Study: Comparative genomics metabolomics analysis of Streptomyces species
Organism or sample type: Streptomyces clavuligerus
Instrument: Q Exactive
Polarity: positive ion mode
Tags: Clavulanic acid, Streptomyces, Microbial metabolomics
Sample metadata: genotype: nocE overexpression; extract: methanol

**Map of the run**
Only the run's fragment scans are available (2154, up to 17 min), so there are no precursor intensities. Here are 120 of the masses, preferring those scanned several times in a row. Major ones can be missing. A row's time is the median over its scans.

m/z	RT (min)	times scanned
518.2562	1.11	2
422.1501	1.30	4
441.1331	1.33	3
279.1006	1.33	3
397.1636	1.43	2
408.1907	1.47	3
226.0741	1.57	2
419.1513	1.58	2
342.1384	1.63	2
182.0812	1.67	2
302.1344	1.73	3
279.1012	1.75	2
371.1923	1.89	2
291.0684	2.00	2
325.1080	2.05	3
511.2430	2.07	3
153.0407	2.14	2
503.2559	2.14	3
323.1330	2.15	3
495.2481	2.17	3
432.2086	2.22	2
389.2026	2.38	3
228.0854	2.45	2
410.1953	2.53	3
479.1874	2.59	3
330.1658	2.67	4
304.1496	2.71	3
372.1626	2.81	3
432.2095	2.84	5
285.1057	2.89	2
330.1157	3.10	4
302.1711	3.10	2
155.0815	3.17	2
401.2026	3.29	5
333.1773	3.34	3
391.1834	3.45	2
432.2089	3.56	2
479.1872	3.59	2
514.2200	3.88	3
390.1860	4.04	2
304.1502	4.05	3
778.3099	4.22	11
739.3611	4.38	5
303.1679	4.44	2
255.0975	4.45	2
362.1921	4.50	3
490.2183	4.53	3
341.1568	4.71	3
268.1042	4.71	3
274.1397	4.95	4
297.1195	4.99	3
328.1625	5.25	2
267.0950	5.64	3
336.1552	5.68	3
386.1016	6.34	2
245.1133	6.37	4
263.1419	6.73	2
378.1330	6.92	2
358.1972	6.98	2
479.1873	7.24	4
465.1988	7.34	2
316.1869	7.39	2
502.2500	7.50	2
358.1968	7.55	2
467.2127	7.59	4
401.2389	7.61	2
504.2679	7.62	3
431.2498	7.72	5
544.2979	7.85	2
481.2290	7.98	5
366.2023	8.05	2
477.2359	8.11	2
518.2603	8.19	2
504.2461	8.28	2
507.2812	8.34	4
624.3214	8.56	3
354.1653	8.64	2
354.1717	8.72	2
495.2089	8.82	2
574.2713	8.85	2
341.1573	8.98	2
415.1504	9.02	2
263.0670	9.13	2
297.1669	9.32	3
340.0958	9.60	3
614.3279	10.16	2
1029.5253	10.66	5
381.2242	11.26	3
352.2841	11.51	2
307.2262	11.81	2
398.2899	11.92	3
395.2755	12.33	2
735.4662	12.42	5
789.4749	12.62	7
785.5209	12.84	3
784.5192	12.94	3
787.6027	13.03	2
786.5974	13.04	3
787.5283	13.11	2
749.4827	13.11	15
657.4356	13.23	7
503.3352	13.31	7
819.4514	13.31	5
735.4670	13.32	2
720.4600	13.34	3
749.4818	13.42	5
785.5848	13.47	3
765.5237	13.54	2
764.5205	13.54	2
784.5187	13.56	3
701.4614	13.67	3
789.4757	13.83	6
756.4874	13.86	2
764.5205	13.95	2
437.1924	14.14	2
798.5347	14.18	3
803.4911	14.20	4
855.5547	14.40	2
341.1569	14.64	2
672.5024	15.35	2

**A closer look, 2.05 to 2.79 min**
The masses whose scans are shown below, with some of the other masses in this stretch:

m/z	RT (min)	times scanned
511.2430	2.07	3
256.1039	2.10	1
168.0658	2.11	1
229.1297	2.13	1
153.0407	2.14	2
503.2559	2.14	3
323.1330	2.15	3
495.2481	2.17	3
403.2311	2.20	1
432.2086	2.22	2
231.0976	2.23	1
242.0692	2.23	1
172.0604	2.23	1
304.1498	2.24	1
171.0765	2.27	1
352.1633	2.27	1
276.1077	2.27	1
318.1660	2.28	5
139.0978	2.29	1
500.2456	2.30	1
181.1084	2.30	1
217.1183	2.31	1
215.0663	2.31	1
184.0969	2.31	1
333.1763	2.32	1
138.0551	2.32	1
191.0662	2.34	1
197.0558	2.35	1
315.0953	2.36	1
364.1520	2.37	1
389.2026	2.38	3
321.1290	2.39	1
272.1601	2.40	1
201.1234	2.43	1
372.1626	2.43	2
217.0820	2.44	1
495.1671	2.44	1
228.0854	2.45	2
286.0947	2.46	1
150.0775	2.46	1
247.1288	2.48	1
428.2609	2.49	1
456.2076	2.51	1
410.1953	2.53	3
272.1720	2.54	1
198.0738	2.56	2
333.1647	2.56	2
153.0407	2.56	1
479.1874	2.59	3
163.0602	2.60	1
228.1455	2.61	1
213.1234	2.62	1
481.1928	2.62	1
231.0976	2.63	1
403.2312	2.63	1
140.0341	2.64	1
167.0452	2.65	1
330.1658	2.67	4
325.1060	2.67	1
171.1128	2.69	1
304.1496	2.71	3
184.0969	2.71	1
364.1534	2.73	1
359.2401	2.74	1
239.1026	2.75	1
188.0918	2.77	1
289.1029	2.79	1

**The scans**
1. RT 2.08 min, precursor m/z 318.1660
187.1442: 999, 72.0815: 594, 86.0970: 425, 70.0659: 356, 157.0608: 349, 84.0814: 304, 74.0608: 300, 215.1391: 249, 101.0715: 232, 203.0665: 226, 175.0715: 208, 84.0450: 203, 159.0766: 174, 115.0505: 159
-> Ion C13H24N3O6+, likely [M+H]+ of C13H23N3O6; structure open. (p = 0.79).
Assigned peaks:
- 215.1391 C10H19N2O3+
- 203.0665 C7H11N2O5+
- 187.1442 C9H19N2O2+
- 175.0715 C6H11N2O4+
- 159.0766 C6H11N2O3+
- 157.0608 C6H9N2O3+
- 115.0505 C4H7N2O2+
- 101.0715 C4H9N2O+
- 86.0970 C5H12N+
- 84.0814 C5H10N+
- 84.0450 C4H6NO+
- 74.0608 C3H8NO+
- 72.0815 C4H10N+
- 70.0659 C4H8N+

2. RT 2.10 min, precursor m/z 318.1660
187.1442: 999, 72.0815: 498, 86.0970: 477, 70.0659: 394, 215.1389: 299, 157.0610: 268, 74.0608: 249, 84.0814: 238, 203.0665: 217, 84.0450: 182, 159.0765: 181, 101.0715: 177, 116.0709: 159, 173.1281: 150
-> Ion C13H24N3O6+, likely [M+H]+ of C13H23N3O6; structure open. (p = 0.81).
Assigned peaks:
- 215.1389 C10H19N2O3+
- 203.0665 C7H11N2O5+
- 187.1442 C9H19N2O2+
- 173.1281 C8H17N2O2+
- 159.0765 C6H11N2O3+
- 157.0610 C6H9N2O3+
- 116.0709 C5H10NO2+
- 101.0715 C4H9N2O+
- 86.0970 C5H12N+
- 84.0814 C5H10N+
- 84.0450 C4H6NO+
- 74.0608 C3H8NO+
- 72.0815 C4H10N+
- 70.0659 C4H8N+

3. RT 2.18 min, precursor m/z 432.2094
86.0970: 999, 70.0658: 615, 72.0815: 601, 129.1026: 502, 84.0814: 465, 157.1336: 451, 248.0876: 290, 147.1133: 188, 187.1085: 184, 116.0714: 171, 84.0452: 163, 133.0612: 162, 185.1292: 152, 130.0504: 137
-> By mass alone: 157.1336 C8H17N2O+, 147.1133 C6H15N2O2+, 130.0504 C5H8NO3+, 129.1026 C6H13N2O+, 116.0714 C5H10NO2+, 86.0970 C5H12N+, 84.0814 C5H10N+, 72.0815 C4H10N+, 70.0658 C4H8N+.

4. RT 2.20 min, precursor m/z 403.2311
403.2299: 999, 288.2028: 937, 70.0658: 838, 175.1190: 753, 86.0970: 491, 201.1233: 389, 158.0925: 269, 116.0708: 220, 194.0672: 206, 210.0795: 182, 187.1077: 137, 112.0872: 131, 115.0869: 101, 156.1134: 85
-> [M+H]+ of C16H30N6O6; a weak lead is aspartylleucylarginine, CC(C)CC(NC(=O)C(N)CC(=O)O)C(=O)NC(CCCN=C(N)N)C(=O)O or something close to it. (p = 0.52). Class: Polypeptides.
Assigned peaks:
- 403.2299 C16H31N6O6+ (precursor)
- 288.2028 C12H26N5O3+
- 210.0795 C13H10N2O+•
- 201.1233 C9H17N2O3+
- 187.1077 C8H15N2O3+
- 175.1190 C6H15N4O2+
- 158.0925 C6H12N3O2+
- 156.1134 C7H14N3O+
- 116.0708 C5H10NO2+
- 115.0869 C5H11N2O+
- 112.0872 C5H10N3+
- 86.0970 C5H12N+
- 70.0658 C4H8N+
Structure candidates for C16H30N6O6 [M+H]+, most likely first:
- aspartylleucylarginine, CC(C)CC(NC(=O)C(N)CC(=O)O)C(=O)NC(CCCN=C(N)N)C(=O)O (0.29)
- Asp-Ile-Arg, CCC(C)C(NC(=O)C(N)CC(=O)O)C(=O)NC(CCCN=C(N)N)C(=O)O (0.10)
- not listed (0.61)

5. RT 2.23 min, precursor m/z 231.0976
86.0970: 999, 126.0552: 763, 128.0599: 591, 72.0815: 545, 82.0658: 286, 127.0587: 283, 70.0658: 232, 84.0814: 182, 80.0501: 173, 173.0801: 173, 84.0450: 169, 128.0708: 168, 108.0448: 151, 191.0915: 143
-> Composition C9H15N2O5+; not identified further. (p = 0.97).
Assigned peaks:
- 191.0915 C8H15O5+ (loss of CN2)
- 128.0708 C6H10NO2+
- 126.0552 C6H8NO2+
- 108.0448 C6H6NO+
- 86.0970 C5H12N+
- 84.0814 C5H10N+
- 84.0450 C4H6NO+
- 82.0658 C5H8N+
- 80.0501 C5H6N+
- 72.0815 C4H10N+
- 70.0658 C4H8N+

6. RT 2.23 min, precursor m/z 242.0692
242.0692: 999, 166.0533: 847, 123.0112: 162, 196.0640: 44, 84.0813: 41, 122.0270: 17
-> Ion C7H16NO6S+, likely [M+H]+ of C7H15NO6S; structure open. (p = 0.93). Class: Organic sulfonic acids and derivatives.
Assigned peaks:
- 242.0692 C7H16NO6S+ (precursor)
- 196.0640 C6H14NO4S+ (loss of CH2O2)
- 166.0533 C5H12NO3S+ (loss of C2H4O3)
- 123.0112 C3H7O3S+
- 84.0813 C5H10N+

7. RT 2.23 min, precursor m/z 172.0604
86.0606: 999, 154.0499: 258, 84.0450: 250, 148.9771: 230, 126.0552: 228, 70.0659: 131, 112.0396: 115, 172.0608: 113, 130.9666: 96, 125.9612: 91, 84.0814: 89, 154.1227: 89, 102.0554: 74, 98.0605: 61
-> Composition C7H10NO4+; not identified further. (p = 0.99).
Assigned peaks:
- 172.0608 C7H10NO4+ (precursor)
- 154.0499 C7H8NO3+ (loss of H2O)
- 126.0552 C6H8NO2+ (loss of CH2O2)
- 112.0396 C5H6NO2+ (loss of C2H4O2)
- 102.0554 C4H8NO2+ (loss of C3H2O2)
- 98.0605 C5H8NO+ (loss of C2H2O3)
- 86.0606 C4H8NO+ (loss of C3H2O3)
- 84.0814 C5H10N+ (loss of C2O4)
- 84.0450 C4H6NO+ (loss of C3H4O3)
- 70.0659 C4H8N+

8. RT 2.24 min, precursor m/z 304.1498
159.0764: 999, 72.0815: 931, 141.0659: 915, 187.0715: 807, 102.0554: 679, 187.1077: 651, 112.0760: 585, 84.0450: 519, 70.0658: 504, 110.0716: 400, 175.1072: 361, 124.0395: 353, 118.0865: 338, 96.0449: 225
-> Ion C12H22N3O6+, likely [M+H]+ of C12H21N3O6; structure open. (p = 0.96).
Assigned peaks:
- 187.1077 C8H15N2O3+
- 187.0715 C7H11N2O4+
- 175.1072 C7H15N2O3+
- 159.0764 C6H11N2O3+
- 141.0659 C6H9N2O2+
- 124.0395 C6H6NO2+
- 118.0865 C5H12NO2+
- 112.0760 C6H10NO+
- 110.0716 C5H8N3+
- 102.0554 C4H8NO2+
- 96.0449 C5H6NO+
- 84.0450 C4H6NO+
- 72.0815 C4H10N+
- 70.0658 C4H8N+

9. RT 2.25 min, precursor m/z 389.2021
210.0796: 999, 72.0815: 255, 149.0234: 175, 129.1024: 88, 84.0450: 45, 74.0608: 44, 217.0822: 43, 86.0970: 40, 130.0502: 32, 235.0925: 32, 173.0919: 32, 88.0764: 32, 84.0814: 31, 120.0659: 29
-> By mass alone: 129.1024 C6H13N2O+, 72.0815 C4H10N+.

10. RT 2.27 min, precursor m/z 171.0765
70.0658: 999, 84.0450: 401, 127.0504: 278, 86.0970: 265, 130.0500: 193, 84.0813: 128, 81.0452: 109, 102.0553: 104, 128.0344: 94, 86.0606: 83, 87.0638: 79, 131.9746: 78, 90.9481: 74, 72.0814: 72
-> Composition C7H11N2O3+; not identified further. (p = 0.99).
Assigned peaks:
- 130.0500 C5H8NO3+ (loss of C2H3N)
- 128.0344 C5H6NO3+ (loss of C2H5N)
- 127.0504 C5H7N2O2+ (loss of C2H4O)
- 102.0553 C4H8NO2+ (loss of C3H3NO)
- 86.0606 C4H8NO+ (loss of C3H3NO2)
- 84.0813 C5H10N+ (loss of C2HNO3)
- 84.0450 C4H6NO+ (loss of C3H5NO2)
- 81.0452 C4H5N2+ (loss of C3H6O3)
- 72.0814 C4H10N+ (loss of C3HNO3)
- 70.0658 C4H8N+

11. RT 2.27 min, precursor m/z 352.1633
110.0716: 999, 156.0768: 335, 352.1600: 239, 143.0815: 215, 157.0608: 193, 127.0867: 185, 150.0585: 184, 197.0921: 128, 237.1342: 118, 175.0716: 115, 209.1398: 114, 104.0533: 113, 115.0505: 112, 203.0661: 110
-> Ion formula probably C15H22N5O5+. (p = 0.56).
Assigned peaks:
- 352.1600 C15H22N5O5+ (precursor)
- 237.1342 C11H17N4O2+
- 203.0661 C7H11N2O5+
- 197.0921 C9H13N2O3+
- 175.0716 C6H11N2O4+
- 157.0608 C6H9N2O3+
- 156.0768 C6H10N3O2+
- 143.0815 C6H11N2O2+
- 127.0867 C6H11N2O+
- 115.0505 C4H7N2O2+
- 110.0716 C5H8N3+
Structure candidates for C15H23N5O6 [M+H-H2O]+, most likely first:
- CC(C)C(NC(=O)C(N)CC(=O)O)C(=O)NC(Cc1cnc[nH]1)C(=O)O (0.20)
- not listed (0.80)

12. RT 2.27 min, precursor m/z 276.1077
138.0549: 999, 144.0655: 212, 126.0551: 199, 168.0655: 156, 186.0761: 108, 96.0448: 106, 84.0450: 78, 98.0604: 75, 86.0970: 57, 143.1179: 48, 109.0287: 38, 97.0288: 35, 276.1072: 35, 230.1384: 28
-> Composition C11H18NO7+; not identified further. (p = 1.00). Class: Organooxygen compounds.
Assigned peaks:
- 276.1072 C11H18NO7+ (precursor)
- 186.0761 C8H12NO4+ (loss of C3H6O3)
- 168.0655 C8H10NO3+
- 144.0655 C6H10NO3+
- 138.0549 C7H8NO2+
- 126.0551 C6H8NO2+
- 98.0604 C5H8NO+
- 96.0448 C5H6NO+
- 86.0970 C5H12N+
- 84.0450 C4H6NO+

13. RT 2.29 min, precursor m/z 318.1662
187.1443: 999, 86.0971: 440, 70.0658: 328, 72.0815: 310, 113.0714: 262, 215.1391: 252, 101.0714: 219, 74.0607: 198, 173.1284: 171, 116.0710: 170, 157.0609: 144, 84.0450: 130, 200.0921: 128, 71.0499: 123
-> Ion C13H24N3O6+, likely [M+H]+ of C13H23N3O6; structure open. (p = 0.80).
Assigned peaks:
- 215.1391 C10H19N2O3+
- 200.0921 C9H14NO4+
- 187.1443 C9H19N2O2+
- 173.1284 C8H17N2O2+
- 157.0609 C6H9N2O3+
- 116.0710 C5H10NO2+
- 113.0714 C5H9N2O+
- 101.0714 C4H9N2O+
- 86.0971 C5H12N+
- 84.0450 C4H6NO+
- 74.0607 C3H8NO+
- 72.0815 C4H10N+
- 71.0499 C4H7O+
- 70.0658 C4H8N+

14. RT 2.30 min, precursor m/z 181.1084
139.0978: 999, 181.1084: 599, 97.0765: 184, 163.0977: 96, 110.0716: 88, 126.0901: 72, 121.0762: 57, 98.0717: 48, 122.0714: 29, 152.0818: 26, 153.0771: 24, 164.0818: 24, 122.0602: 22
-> Ion C8H13N4O+, likely [M+H]+ of C8H12N4O; structure open. (p = 0.97).
Assigned peaks:
- 181.1084 C8H13N4O+ (precursor)
- 163.0977 C8H11N4+ (loss of H2O)
- 139.0978 C6H11N4+ (loss of C2H2O)
- 121.0762 C7H9N2+ (loss of CH4N2O)
- 110.0716 C5H8N3+ (loss of C3H5NO)
- 98.0717 C4H8N3+ (loss of C4H5NO)
- 97.0765 C5H9N2+ (loss of C3H4N2O)

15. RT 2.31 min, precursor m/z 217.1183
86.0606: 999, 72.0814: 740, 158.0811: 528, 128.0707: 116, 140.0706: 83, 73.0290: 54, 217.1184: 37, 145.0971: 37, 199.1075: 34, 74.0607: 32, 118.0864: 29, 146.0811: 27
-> Ion C9H17N2O4+, likely [M+H]+ of C9H16N2O4; structure open. (p = 0.87). Class: Carboxylic acids and derivatives.
Assigned peaks:
- 217.1184 C9H17N2O4+ (precursor)
- 158.0811 C7H12NO3+ (loss of C2H5NO)
- 140.0706 C7H10NO2+ (loss of C2H7NO2)
- 128.0707 C6H10NO2+ (loss of C3H7NO2)
- 86.0606 C4H8NO+
- 73.0290 C3H5O2+
- 72.0814 C4H10N+

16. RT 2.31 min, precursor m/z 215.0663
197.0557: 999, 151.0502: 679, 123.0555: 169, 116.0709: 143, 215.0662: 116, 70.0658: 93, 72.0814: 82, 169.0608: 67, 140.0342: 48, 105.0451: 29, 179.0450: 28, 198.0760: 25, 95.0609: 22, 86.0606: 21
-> Ion C8H11N2O5+, likely [M+H]+ of C8H10N2O5; structure open. (p = 0.97). Class: Carboxylic acids and derivatives.
Assigned peaks:
- 215.0662 C8H11N2O5+ (precursor)
- 197.0557 C8H9N2O4+ (loss of H2O)
- 169.0608 C7H9N2O3+ (loss of CH2O2)
- 151.0502 C7H7N2O2+ (loss of CH2O2 + H2O)
- 140.0342 C6H6NO3+ (loss of C2H5NO2)
- 123.0555 C6H7N2O+ (loss of C2H4O4)
- 116.0709 C5H10NO2+ (loss of C3HNO3)
- 70.0658 C4H8N+

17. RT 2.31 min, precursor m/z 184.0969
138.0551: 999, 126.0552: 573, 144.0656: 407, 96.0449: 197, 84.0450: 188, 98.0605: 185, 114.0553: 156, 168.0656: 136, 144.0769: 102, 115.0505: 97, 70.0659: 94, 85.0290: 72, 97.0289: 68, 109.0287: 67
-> Composition C9H14NO3+; not identified further. (p = 0.99).
Assigned peaks:
- 168.0656 C8H10NO3+ (loss of CH4)
- 144.0656 C6H10NO3+ (loss of C3H4)
- 138.0551 C7H8NO2+ (loss of C2H6O)
- 126.0552 C6H8NO2+ (loss of C3H6O)
- 114.0553 C5H8NO2+ (loss of C4H6O)
- 109.0287 C6H5O2+ (loss of C3H9NO)
- 98.0605 C5H8NO+ (loss of C4H6O2)
- 97.0289 C5H5O2+ (loss of C4H9NO)
- 96.0449 C5H6NO+ (loss of C4H8O2)
- 85.0290 C4H5O2+ (loss of C5H9NO)
- 84.0450 C4H6NO+
- 70.0659 C4H8N+

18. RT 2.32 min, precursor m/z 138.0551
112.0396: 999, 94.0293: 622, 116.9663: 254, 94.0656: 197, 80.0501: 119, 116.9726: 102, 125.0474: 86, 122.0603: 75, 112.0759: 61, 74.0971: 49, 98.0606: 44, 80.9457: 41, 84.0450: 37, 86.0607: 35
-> Composition C7H8NO2+; not identified further. (p = 0.99).
Assigned peaks:
- 112.0396 C5H6NO2+ (loss of C2H2)
- 94.0656 C6H8N+ (loss of CO2)
- 94.0293 C5H4NO+ (loss of C2H4O)
- 80.0501 C5H6N+ (loss of C2H2O2)

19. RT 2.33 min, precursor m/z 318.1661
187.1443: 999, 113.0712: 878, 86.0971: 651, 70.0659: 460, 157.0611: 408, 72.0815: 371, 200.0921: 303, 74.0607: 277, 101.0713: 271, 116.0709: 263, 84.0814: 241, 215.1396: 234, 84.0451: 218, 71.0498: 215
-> Ion C13H24N3O6+, likely [M+H]+ of C13H23N3O6; structure open. (p = 0.79).
Assigned peaks:
- 215.1396 C10H19N2O3+
- 200.0921 C9H14NO4+
- 187.1443 C9H19N2O2+
- 157.0611 C6H9N2O3+
- 116.0709 C5H10NO2+
- 113.0712 C5H9N2O+
- 101.0713 C4H9N2O+
- 86.0971 C5H12N+
- 84.0814 C5H10N+
- 84.0451 C4H6NO+
- 74.0607 C3H8NO+
- 72.0815 C4H10N+
- 71.0498 C4H7O+
- 70.0659 C4H8N+

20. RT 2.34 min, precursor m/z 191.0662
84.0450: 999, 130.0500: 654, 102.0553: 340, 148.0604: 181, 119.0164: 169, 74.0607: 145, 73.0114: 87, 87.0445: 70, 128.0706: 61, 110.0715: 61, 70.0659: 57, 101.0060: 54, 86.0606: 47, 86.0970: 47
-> Ion C6H11N2O5+, likely [M+H]+ of C6H10N2O5; structure open. (p = 1.00). Class: Carboxylic acids and derivatives.
Assigned peaks:
- 148.0604 C5H10NO4+ (loss of HNCO)
- 130.0500 C5H8NO3+ (loss of CH3NO2)
- 102.0553 C4H8NO2+ (loss of C2H3NO3)
- 87.0445 C4H7O2+
- 86.0606 C4H8NO+
- 84.0450 C4H6NO+
- 74.0607 C3H8NO+
- 70.0659 C4H8N+
Structure candidates for C6H10N2O5 [M+H]+, most likely first:
- N-carbamyl-glutamine, NC(=O)NC(CCC(=O)O)C(=O)O (0.44)
- 2-amino-5-carbamoyloxy-5-oxopentanoic acid, NC(=O)OC(=O)CCC(N)C(=O)O (0.04)
- not listed (0.52)

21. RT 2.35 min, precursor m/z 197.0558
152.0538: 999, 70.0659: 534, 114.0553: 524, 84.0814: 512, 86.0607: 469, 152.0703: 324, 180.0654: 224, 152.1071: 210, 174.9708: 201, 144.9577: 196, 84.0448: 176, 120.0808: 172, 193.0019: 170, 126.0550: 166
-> Composition C8H9N2O4+; not identified further. This ion alone may not settle the call. Much of the strong signal is not assigned to this ion.

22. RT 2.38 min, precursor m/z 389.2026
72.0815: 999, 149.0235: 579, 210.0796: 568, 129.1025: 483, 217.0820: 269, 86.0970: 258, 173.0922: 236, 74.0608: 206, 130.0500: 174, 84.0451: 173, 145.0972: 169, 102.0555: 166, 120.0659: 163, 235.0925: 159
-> Ion formula probably C16H29N4O7+. This ion alone may not settle the call. (p = 0.56).
Assigned peaks:
- 235.0925 C8H15N2O6+
- 217.0820 C8H13N2O5+
- 210.0796 C13H10N2O+•
- 173.0922 C7H13N2O3+
- 149.0235 C8H5O3+
- 145.0972 C6H13N2O2+
- 130.0500 C5H8NO3+
- 129.1025 C6H13N2O+
- 120.0659 C4H10NO3+
- 102.0555 C4H8NO2+
- 86.0970 C5H12N+
- 84.0451 C4H6NO+
- 74.0608 C3H8NO+
- 72.0815 C4H10N+

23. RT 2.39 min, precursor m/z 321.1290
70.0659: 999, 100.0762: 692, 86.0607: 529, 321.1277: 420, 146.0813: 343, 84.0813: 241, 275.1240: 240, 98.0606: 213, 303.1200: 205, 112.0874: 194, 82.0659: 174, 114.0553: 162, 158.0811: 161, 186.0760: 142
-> Ion C12H21N2O8+, likely [M+H]+ of C12H20N2O8; structure open. (p = 0.98). Class: Carboxylic acids and derivatives.
Assigned peaks:
- 321.1277 C12H21N2O8+ (precursor)
- 303.1200 C12H19N2O7+ (loss of H2O)
- 275.1240 C11H19N2O6+ (loss of CH2O2)
- 186.0760 C8H12NO4+
- 158.0811 C7H12NO3+
- 146.0813 C6H12NO3+
- 114.0553 C5H8NO2+
- 100.0762 C5H10NO+
- 98.0606 C5H8NO+
- 86.0607 C4H8NO+
- 84.0813 C5H10N+
- 82.0659 C5H8N+
- 70.0659 C4H8N+

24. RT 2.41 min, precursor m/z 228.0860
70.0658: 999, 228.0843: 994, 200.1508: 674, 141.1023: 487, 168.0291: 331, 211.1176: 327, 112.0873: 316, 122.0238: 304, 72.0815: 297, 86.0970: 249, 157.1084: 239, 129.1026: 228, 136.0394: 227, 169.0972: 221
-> By mass alone: 112.0873 C5H10N3+, 86.0970 C5H12N+, 72.0815 C4H10N+, 70.0658 C4H8N+.

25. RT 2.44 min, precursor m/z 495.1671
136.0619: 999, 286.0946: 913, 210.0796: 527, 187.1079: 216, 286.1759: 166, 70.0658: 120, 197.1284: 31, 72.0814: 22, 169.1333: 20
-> By mass alone: 136.0619 C5H6N5+, 70.0658 C4H8N+.

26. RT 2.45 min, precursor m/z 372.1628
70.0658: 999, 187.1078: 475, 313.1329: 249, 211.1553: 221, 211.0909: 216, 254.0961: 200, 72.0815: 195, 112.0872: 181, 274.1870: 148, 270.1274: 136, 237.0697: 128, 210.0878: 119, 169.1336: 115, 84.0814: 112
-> Mass differences fit H3PO4 to 274.1870. By mass alone: 169.1336 C9H17N2O+, 112.0872 C5H10N3+, 84.0814 C5H10N+, 72.0815 C4H10N+, 70.0658 C4H8N+.

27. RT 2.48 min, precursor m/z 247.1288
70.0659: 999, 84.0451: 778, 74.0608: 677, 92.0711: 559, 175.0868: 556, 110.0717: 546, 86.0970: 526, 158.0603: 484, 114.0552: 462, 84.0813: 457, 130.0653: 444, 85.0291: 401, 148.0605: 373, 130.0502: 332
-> Ion C10H19N2O5+, likely [M+H]+ of C10H18N2O5; structure open. (p = 0.78).
Assigned peaks:
- 175.0868 C10H11N2O+
- 158.0603 C10H8NO+
- 148.0605 C5H10NO4+ (loss of C5H9NO)
- 130.0653 C9H8N+
- 130.0502 C5H8NO3+
- 114.0552 C5H8NO2+
- 92.0711 C3H10NO2+
- 86.0970 C5H12N+
- 85.0291 C4H5O2+
- 84.0813 C5H10N+
- 84.0451 C4H6NO+
- 74.0608 C3H8NO+
- 70.0659 C4H8N+

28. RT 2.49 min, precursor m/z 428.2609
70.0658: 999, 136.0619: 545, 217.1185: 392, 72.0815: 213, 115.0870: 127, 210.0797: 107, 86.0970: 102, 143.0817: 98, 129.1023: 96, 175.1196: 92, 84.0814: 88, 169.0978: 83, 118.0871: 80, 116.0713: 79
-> By mass alone: 169.0978 C8H13N2O2+, 143.0817 C6H11N2O2+, 136.0619 C5H6N5+, 129.1023 C6H13N2O+, 116.0713 C5H10NO2+, 115.0870 C5H11N2O+, 86.0970 C5H12N+, 84.0814 C5H10N+, 72.0815 C4H10N+, 70.0658 C4H8N+.

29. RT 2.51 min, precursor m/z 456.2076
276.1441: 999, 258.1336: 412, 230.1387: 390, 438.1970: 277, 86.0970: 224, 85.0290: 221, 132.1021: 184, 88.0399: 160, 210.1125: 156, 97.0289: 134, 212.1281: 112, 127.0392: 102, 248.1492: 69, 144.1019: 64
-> Composition C18H34NO12+; not identified further. (p = 1.00).
Assigned peaks:
- 438.1970 C18H32NO11+ (loss of H2O)
- 276.1441 C12H22NO6+
- 258.1336 C12H20NO5+
- 248.1492 C11H22NO5+
- 230.1387 C11H20NO4+
- 212.1281 C11H18NO3+
- 210.1125 C11H16NO3+
- 144.1019 C7H14NO2+
- 132.1021 C6H14NO2+
- 127.0392 C6H7O3+
- 97.0289 C5H5O2+
- 88.0399 C3H6NO2+
- 86.0970 C5H12N+
- 85.0290 C4H5O2+

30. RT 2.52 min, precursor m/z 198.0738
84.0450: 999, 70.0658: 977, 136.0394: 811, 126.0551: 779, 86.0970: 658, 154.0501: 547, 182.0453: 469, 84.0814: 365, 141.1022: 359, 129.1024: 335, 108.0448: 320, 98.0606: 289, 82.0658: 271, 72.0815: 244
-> Ion C7H13NNaO4+, likely [M+Na]+ of C7H13NO4; structure open. This ion alone may not settle the call. (p = 0.79).
Assigned peaks:
- 126.0551 C6H8NO2+
- 108.0448 C6H6NO+
- 98.0606 C5H8NO+
- 86.0970 C5H12N+
- 84.0814 C5H10N+
- 84.0450 C4H6NO+
- 82.0658 C5H8N+
- 72.0815 C4H10N+
- 70.0658 C4H8N+

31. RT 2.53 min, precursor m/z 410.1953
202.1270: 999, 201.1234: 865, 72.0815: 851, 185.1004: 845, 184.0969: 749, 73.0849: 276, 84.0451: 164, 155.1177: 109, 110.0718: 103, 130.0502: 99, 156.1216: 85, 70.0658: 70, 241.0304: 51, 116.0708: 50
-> By mass alone: 130.0502 C5H8NO3+, 116.0708 C5H10NO2+, 110.0718 C5H8N3+, 84.0451 C4H6NO+, 72.0815 C4H10N+, 70.0658 C4H8N+.

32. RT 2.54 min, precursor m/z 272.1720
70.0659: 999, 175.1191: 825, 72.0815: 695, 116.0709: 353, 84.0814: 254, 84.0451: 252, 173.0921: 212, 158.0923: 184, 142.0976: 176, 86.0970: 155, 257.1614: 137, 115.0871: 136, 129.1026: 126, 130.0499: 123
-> Ion C11H22N5O3+, likely [M+H]+ of C11H21N5O3; structure open. (p = 0.94). Class: Carboxylic acids and derivatives.
Assigned peaks:
- 175.1191 C6H15N4O2+ (loss of C5H7NO)
- 173.0921 C7H13N2O3+ (loss of C4H9N3)
- 158.0923 C6H12N3O2+
- 142.0976 C6H12N3O+
- 130.0499 C5H8NO3+
- 129.1026 C6H13N2O+
- 116.0709 C5H10NO2+
- 115.0871 C5H11N2O+
- 86.0970 C5H12N+
- 84.0814 C5H10N+
- 84.0451 C4H6NO+
- 72.0815 C4H10N+
- 70.0659 C4H8N+

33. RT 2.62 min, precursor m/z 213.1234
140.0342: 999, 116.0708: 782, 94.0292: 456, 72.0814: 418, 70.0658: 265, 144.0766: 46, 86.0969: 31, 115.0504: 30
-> Ion C10H17N2O3+, likely [M+H]+ of C10H16N2O3; structure open. (p = 0.89). Class: Carboxylic acids and derivatives.
Assigned peaks:
- 140.0342 C6H6NO3+ (loss of C4H11N)
- 116.0708 C5H10NO2+ (loss of C5H7NO)
- 94.0292 C5H4NO+
- 72.0814 C4H10N+
- 70.0658 C4H8N+
Structure candidates for C10H16N2O3 [M+H]+, most likely first:
- Pro-Pro, O=C(O)C1CCCN1C(=O)C1CCCN1 (0.16)
- not listed (0.84)

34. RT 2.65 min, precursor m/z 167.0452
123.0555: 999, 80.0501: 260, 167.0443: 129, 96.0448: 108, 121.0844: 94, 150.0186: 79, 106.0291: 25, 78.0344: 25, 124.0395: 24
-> Ion C7H7N2O3+, likely [M+H]+ of C7H6N2O3; structure open. (p = 0.93). Class: Pyridines and derivatives.
Assigned peaks:
- 167.0443 C7H7N2O3+ (precursor)
- 150.0186 C7H4NO3+ (loss of NH3)
- 123.0555 C6H7N2O+ (loss of CO2)
- 96.0448 C5H6NO+ (loss of C2HNO2)
- 80.0501 C5H6N+ (loss of C2HNO3)

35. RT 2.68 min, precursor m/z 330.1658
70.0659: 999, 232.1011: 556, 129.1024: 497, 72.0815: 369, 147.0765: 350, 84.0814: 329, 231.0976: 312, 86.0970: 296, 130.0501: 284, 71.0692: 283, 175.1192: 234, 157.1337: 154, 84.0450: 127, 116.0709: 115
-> Ion C14H24N3O6+, likely [M+H]+ of C14H23N3O6; structure open. (p = 0.99).
Assigned peaks:
- 231.0976 C9H15N2O5+ (loss of C5H9NO)
- 157.1337 C8H17N2O+
- 147.0765 C5H11N2O3+
- 130.0501 C5H8NO3+
- 129.1024 C6H13N2O+
- 116.0709 C5H10NO2+
- 86.0970 C5H12N+
- 84.0814 C5H10N+
- 84.0450 C4H6NO+
- 72.0815 C4H10N+
- 70.0659 C4H8N+

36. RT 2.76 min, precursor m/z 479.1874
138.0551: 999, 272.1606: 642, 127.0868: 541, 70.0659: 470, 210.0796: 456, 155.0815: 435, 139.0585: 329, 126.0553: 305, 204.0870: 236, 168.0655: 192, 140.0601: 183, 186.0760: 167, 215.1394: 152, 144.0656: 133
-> Composition C19H31N2O12+; not identified further. (p = 0.93).
Assigned peaks:
- 215.1394 C10H19N2O3+
- 210.0796 C13H10N2O+•
- 204.0870 C8H14NO5+
- 186.0760 C8H12NO4+
- 168.0655 C8H10NO3+
- 155.0815 C7H11N2O2+
- 144.0656 C6H10NO3+
- 138.0551 C7H8NO2+
- 127.0868 C6H11N2O+
- 126.0553 C6H8NO2+
- 70.0659 C4H8N+

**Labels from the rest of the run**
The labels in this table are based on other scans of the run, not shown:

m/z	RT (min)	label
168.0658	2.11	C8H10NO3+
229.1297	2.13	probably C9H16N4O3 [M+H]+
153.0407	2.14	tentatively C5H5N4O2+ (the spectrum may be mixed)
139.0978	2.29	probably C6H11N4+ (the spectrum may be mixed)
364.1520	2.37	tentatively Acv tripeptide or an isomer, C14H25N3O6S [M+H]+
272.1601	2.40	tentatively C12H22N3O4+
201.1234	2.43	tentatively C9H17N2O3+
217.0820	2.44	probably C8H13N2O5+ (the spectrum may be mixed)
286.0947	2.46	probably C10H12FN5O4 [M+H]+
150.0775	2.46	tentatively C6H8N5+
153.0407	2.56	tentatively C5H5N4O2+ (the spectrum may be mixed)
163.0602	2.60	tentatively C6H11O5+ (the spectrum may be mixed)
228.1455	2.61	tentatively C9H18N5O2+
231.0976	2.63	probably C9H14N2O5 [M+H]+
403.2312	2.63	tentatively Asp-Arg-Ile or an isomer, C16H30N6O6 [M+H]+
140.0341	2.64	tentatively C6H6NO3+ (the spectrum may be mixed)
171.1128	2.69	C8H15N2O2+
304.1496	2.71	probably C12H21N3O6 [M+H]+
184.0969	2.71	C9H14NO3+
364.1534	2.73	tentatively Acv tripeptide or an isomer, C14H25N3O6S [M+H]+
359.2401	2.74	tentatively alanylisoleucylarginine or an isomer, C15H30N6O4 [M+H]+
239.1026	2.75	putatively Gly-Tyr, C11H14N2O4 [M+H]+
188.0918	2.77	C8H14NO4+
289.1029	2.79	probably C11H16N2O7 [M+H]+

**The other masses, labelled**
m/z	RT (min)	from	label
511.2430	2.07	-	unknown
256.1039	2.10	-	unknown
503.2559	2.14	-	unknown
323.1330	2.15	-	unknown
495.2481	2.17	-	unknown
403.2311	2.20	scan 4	tentatively aspartylleucylarginine or an isomer, C16H30N6O6 [M+H]+
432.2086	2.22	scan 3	unknown
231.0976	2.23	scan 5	C9H15N2O5+
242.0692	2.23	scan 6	probably C7H15NO6S [M+H]+
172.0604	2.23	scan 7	C7H10NO4+
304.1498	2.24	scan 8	probably C12H21N3O6 [M+H]+
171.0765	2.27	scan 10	C7H11N2O3+
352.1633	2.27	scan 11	tentatively C15H22N5O5+
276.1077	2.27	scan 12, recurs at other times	C11H18NO7+ (perhaps background, or a peak's tail)
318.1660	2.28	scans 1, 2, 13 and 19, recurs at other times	probably C13H23N3O6 [M+H]+ (perhaps background, or a peak's tail)
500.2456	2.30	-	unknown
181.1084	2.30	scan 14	probably C8H12N4O [M+H]+
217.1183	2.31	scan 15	probably C9H16N2O4 [M+H]+
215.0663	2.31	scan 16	probably C8H10N2O5 [M+H]+
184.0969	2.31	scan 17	C9H14NO3+
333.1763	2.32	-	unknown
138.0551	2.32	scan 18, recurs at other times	C7H8NO2+ (perhaps background, or a peak's tail)
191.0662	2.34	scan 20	probably C6H10N2O5 [M+H]+
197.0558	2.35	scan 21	probably C8H9N2O4+ (the spectrum may be mixed)
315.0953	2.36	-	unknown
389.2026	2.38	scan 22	tentatively C16H29N4O7+
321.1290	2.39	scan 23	probably C12H20N2O8 [M+H]+
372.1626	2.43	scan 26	unknown
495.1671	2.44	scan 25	unknown
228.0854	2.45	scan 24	unknown
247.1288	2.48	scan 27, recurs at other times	probably C10H18N2O5 [M+H]+ (perhaps background, or a peak's tail)
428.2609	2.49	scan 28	unknown
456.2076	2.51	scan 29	C18H34NO12+
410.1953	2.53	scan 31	unknown
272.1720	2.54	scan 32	probably C11H21N5O3 [M+H]+
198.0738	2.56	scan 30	probably C7H13NO4 [M+Na]+
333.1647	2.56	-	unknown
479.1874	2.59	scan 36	C19H31N2O12+
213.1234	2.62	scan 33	probably C10H16N2O3 [M+H]+
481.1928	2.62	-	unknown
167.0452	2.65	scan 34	probably C7H6N2O3 [M+H]+
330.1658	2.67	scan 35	probably C14H23N3O6 [M+H]+
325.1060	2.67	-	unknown